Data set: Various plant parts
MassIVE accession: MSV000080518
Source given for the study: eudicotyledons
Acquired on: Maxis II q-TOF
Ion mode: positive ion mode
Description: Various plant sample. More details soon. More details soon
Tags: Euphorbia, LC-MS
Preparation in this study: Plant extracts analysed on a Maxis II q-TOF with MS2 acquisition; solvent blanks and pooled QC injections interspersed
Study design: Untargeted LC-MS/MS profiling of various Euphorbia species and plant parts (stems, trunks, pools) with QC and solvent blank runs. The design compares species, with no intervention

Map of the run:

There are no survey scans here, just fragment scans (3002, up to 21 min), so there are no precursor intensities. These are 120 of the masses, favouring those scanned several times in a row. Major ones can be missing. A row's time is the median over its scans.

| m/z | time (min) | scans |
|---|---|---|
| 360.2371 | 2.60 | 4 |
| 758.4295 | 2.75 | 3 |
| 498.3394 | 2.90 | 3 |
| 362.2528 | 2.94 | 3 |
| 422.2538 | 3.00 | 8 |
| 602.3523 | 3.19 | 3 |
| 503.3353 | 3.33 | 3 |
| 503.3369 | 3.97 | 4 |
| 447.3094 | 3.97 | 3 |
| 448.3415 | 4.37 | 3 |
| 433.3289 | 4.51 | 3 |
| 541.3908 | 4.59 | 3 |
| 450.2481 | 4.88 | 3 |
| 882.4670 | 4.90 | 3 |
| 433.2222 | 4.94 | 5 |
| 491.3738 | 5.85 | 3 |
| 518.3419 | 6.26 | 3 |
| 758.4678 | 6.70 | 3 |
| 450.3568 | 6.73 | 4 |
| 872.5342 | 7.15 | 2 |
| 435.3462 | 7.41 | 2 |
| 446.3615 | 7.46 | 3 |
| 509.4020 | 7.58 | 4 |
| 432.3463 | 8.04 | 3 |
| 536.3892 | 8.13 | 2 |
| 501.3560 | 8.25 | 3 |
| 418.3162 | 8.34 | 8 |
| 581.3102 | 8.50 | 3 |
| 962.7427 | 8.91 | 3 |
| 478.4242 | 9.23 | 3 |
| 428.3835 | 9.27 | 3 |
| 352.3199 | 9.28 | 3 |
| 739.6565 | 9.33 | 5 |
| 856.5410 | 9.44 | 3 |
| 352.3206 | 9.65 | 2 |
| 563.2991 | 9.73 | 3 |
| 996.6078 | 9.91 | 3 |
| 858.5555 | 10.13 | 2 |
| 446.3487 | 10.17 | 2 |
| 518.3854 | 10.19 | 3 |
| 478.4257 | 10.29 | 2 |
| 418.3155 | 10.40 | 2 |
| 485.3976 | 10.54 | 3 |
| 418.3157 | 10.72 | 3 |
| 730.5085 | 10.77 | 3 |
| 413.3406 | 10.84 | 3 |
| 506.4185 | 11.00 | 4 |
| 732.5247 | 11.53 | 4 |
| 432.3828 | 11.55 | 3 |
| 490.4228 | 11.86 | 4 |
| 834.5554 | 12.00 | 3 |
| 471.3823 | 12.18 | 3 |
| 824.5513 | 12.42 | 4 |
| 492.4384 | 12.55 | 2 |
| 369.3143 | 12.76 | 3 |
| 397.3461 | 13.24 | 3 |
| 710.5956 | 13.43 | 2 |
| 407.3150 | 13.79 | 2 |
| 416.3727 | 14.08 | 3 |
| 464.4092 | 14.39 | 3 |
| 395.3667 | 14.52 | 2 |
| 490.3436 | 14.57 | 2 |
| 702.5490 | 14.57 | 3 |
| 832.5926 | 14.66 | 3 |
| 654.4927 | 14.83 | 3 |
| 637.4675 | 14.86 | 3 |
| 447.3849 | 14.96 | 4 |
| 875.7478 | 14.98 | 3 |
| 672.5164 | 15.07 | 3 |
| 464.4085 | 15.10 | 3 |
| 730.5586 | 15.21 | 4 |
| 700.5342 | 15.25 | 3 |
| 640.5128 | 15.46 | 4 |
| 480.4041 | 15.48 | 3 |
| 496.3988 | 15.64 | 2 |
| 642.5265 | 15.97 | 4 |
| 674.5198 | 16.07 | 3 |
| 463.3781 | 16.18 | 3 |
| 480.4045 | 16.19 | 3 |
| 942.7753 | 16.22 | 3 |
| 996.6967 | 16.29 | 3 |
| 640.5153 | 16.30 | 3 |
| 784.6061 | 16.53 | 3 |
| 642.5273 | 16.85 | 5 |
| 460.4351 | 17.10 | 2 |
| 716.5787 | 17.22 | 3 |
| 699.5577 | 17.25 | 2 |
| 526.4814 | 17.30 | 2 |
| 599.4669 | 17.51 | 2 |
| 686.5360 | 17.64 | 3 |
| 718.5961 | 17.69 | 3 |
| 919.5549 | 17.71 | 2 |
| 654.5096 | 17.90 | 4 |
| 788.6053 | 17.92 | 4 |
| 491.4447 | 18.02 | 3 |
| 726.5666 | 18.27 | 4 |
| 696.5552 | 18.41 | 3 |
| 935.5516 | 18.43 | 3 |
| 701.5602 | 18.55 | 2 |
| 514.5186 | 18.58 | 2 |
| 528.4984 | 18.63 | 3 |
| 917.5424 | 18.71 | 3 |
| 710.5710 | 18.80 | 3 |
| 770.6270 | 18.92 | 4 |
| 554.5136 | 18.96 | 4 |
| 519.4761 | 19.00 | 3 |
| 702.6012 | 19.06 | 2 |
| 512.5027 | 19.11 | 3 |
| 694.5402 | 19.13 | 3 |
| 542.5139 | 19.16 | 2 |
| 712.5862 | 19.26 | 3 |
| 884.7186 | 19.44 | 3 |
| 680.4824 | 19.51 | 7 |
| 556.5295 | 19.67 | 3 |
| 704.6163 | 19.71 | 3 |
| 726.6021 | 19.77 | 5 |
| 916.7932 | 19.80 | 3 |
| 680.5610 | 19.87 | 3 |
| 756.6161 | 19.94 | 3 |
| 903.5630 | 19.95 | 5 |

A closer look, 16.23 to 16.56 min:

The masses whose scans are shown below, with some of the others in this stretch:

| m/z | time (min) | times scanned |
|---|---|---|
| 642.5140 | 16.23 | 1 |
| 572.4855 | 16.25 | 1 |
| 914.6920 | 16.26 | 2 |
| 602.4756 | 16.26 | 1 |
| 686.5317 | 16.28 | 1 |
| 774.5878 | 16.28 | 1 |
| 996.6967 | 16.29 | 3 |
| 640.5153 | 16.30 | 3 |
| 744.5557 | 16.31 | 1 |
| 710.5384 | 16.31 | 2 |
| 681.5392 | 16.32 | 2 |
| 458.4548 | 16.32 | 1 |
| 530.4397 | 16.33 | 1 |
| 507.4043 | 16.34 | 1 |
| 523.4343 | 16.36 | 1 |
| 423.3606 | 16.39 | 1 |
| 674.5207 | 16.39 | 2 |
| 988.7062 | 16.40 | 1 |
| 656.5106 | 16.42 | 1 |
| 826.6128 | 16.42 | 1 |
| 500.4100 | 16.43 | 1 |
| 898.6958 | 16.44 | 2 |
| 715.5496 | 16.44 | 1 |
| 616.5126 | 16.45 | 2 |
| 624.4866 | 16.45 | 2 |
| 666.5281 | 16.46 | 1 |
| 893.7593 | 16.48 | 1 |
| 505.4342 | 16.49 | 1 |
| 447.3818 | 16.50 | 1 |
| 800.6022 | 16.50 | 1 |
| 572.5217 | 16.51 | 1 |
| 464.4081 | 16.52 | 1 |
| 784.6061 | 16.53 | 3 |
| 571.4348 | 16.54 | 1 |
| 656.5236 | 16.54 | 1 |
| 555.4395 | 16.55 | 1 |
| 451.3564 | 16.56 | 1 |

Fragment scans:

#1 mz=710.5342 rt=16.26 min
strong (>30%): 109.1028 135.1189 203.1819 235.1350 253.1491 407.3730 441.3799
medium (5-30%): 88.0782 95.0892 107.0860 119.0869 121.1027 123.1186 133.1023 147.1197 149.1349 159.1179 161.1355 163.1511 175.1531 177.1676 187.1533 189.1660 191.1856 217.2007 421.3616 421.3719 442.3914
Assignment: Tentative composition C44H72NO6+. A better scan would help confirm this. Estimated probability 0.74.
Peaks: 442.3914 = C26H52NO4+ | 119.0869 = C9H11+ | 109.1028 = C8H13+ | 107.0860 = C8H11+

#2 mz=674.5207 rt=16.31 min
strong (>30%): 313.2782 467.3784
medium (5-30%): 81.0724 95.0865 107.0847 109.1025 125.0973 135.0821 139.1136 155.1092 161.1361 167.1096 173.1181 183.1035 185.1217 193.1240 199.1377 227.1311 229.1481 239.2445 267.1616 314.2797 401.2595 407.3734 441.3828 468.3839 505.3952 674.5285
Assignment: The ion is C37H72NO9+. Estimated probability 0.97. Class: Glycerolipids.
Peaks: 193.1240 = C12H17O2+ | 173.1181 = C9H17O3+ | 125.0973 = C8H13O+ | 109.1025 = C8H13+ | 107.0847 = C8H11+ | 95.0865 = C7H11+

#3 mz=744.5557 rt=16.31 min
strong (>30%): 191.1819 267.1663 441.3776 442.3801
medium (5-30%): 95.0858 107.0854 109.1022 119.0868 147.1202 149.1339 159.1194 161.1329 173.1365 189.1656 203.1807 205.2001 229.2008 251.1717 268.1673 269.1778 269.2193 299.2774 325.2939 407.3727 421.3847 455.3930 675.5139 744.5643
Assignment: Fragments with one fitting formula: 109.1022 C8H13+.

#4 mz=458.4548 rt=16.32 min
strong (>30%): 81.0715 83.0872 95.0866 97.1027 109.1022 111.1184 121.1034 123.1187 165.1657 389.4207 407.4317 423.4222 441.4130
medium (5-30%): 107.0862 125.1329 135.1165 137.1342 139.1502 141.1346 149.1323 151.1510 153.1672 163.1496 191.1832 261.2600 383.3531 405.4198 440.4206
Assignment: Tentative composition C28H60NO3+. A better scan would help confirm this.

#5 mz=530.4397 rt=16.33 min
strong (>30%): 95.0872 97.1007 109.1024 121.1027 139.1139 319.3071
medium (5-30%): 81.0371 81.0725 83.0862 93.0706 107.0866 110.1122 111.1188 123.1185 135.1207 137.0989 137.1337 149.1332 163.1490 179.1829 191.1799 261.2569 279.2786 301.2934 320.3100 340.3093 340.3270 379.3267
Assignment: Fragments with one fitting formula: 137.1337 C10H17+, 109.1024 C8H13+, 107.0866 C8H11+, 97.1007 C7H13+, 95.0872 C7H11+, 93.0706 C7H9+, 83.0862 C6H11+.

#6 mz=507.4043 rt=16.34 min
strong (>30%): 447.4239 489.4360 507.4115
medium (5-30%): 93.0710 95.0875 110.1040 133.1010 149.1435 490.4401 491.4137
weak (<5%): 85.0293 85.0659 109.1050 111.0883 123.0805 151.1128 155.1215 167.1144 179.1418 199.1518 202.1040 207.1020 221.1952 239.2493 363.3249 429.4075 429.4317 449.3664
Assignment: Fragments with one fitting formula: 93.0710 C7H9+, 85.0293 C4H5O2+.

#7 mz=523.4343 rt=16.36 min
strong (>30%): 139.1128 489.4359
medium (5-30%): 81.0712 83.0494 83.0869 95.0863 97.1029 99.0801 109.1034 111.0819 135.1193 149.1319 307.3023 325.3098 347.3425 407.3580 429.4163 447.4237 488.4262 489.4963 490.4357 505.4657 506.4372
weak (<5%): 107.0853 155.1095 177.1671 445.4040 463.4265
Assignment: Fragments with one fitting formula: 111.0819 C7H11O+, 95.0863 C7H11+, 83.0869 C6H11+, 81.0712 C6H9+.

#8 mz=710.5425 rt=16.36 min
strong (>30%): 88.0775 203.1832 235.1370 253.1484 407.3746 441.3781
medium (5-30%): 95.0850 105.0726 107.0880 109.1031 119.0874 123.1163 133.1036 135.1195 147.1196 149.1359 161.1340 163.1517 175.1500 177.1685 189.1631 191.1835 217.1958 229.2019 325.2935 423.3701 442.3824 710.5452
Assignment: Tentative composition C44H72NO6+. Estimated probability 0.75.
Peaks: 217.1958 = C16H25+ | 189.1631 = C14H21+ | 95.0850 = C7H11+

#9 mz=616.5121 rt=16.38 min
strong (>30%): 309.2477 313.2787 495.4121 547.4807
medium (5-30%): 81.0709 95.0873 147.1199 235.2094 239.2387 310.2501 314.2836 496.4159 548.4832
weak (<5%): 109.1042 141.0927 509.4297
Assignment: The ion is C35H70NO7+. Estimated probability 0.93.
Peaks: 239.2387 = C16H31O+ | 81.0709 = C6H9+

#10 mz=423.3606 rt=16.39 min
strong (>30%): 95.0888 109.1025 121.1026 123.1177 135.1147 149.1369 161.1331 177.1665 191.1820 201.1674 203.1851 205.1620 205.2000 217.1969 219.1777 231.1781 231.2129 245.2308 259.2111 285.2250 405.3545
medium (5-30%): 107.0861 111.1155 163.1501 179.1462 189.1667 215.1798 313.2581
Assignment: Fragments with one fitting formula: 111.1155 C8H15+, 109.1025 C8H13+, 107.0861 C8H11+.

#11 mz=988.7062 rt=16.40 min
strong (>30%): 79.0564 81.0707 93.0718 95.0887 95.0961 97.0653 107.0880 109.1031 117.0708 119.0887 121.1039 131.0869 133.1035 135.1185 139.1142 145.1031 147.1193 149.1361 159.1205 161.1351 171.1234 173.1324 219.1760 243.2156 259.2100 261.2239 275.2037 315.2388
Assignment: Fragments with one fitting formula: 81.0707 C6H9+.

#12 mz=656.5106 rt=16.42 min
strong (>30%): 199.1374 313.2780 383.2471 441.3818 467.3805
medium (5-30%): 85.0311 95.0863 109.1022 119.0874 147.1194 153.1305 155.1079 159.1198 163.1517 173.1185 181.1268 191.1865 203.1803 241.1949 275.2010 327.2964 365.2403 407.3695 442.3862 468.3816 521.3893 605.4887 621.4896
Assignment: Tentative composition C37H70NO8+. Estimated probability 0.78.
Peaks: 275.2010 = C18H27O2+ | 241.1949 = C18H25+ | 203.1803 = C15H23+ | 173.1185 = C9H17O3+ | 155.1079 = C9H15O2+ | 109.1022 = C8H13+ | 95.0863 = C7H11+

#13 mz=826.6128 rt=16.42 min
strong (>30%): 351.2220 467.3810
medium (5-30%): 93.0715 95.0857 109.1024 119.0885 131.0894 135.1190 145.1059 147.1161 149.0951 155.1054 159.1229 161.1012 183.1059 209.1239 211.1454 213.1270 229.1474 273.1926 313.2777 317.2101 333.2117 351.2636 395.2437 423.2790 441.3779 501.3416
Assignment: Fragments with one fitting formula: 109.1024 C8H13+, 93.0715 C7H9+.

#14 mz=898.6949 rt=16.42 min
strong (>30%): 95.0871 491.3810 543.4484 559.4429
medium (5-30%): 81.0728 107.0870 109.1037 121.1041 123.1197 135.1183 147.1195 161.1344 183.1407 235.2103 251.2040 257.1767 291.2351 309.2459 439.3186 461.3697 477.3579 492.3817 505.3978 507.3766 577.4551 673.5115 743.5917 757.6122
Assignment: Fragments with one fitting formula: 107.0870 C8H11+, 95.0871 C7H11+.

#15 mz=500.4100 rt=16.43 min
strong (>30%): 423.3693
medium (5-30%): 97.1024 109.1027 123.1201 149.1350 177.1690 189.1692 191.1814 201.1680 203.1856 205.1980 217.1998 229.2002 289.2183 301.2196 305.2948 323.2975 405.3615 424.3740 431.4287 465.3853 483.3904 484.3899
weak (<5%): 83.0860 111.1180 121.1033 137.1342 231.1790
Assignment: The ion is C32H54NO3+. Estimated probability 0.93.
Peaks: 323.2975 = C21H39O2+ | 289.2183 = C19H29O2+ | 111.1180 = C8H15+ | 109.1027 = C8H13+ | 97.1024 = C7H13+ | 83.0860 = C6H11+

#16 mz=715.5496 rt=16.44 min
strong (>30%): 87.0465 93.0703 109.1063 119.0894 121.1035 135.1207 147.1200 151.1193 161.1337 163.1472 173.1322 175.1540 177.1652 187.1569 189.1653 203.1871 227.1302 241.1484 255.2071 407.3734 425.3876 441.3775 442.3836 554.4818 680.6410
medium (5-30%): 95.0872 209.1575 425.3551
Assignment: Tentative composition C39H75N2O9+. Another ion of the same compound would help confirm this. Estimated probability 0.85.
Peaks: 554.4818 = C33H64NO5+ | 255.2071 = C14H27N2O2+ | 189.1653 = C14H21+ | 177.1652 = C13H21+ | 173.1322 = C13H17+ | 95.0872 = C7H11+ | 93.0703 = C7H9+

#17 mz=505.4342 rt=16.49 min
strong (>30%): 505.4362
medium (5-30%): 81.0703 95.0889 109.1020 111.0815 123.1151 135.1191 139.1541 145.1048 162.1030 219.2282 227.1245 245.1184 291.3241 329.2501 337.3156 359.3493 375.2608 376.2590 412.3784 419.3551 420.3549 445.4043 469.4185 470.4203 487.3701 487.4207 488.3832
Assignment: Tentative composition C31H57N2O3+. Another ion of the same compound would help confirm this.

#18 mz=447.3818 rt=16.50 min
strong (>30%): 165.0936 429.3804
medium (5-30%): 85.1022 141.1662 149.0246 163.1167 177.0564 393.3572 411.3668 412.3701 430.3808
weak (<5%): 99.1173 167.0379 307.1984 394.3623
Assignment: The ion is C29H51O3+. A better scan would help confirm this. Much of the strong signal is not assigned to this ion.

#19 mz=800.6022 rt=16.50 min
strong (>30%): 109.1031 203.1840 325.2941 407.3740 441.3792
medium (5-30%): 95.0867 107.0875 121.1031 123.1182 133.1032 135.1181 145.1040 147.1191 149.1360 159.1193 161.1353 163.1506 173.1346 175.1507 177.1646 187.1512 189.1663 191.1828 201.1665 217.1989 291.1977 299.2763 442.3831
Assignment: Fragments with one fitting formula: 95.0867 C7H11+.

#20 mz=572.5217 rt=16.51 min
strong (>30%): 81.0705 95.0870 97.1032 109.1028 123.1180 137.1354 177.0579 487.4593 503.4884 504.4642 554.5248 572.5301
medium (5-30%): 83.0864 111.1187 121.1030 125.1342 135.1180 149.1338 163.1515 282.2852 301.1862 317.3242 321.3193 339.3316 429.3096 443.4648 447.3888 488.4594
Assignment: Fragments with one fitting formula: 109.1028 C8H13+, 95.0870 C7H11+, 83.0864 C6H11+, 81.0705 C6H9+.

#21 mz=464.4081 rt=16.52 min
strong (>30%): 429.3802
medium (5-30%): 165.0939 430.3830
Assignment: The ion is C29H54NO3+. A better scan would help confirm this. Much of the strong signal is not assigned to this ion.

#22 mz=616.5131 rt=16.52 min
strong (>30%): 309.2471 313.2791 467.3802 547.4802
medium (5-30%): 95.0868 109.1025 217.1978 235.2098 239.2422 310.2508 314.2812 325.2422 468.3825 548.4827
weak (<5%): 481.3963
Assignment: The ion is C35H70NO7+. Estimated probability 0.93.
Peaks: 109.1025 = C8H13+ | 95.0868 = C7H11+

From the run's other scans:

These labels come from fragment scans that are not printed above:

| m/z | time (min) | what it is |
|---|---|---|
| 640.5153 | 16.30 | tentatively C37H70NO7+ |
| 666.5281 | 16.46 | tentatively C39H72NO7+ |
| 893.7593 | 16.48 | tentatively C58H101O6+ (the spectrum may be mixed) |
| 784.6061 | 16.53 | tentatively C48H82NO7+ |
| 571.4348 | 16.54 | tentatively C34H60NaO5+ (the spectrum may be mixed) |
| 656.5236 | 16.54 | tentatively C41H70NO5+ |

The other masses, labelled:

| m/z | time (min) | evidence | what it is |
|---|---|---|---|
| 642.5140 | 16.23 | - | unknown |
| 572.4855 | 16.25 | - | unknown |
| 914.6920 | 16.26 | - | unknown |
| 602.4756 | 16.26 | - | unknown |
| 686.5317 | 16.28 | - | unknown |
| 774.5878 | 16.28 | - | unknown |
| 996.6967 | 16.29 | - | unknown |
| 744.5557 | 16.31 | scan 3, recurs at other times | unknown (perhaps background, or a peak's tail) |
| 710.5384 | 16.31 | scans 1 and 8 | tentatively C44H72NO6+ |
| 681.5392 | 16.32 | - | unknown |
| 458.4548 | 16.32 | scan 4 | tentatively C28H60NO3+ |
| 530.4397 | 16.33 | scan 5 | unknown |
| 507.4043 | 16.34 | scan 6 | unknown |
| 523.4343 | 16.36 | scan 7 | unknown |
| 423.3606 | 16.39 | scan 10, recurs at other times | unknown (perhaps background, or a peak's tail) |
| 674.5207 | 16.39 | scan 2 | C37H72NO9+ |
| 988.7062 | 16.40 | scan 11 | unknown |
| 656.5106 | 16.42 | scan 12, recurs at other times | tentatively C37H70NO8+ (perhaps background, or a peak's tail) |
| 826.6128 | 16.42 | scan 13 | unknown |
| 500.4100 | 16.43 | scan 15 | C32H54NO3+ |
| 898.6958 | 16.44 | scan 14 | unknown |
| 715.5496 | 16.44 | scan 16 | tentatively C39H75N2O9+ |
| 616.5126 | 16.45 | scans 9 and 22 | C35H70NO7+ |
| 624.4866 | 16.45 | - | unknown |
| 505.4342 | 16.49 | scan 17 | tentatively C31H57N2O3+ |
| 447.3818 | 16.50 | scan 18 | probably C29H51O3+ (the spectrum may be mixed) |
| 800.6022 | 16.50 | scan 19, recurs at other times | unknown (perhaps background, or a peak's tail) |
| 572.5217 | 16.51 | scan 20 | unknown |
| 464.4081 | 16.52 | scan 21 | probably C29H54NO3+ (the spectrum may be mixed) |
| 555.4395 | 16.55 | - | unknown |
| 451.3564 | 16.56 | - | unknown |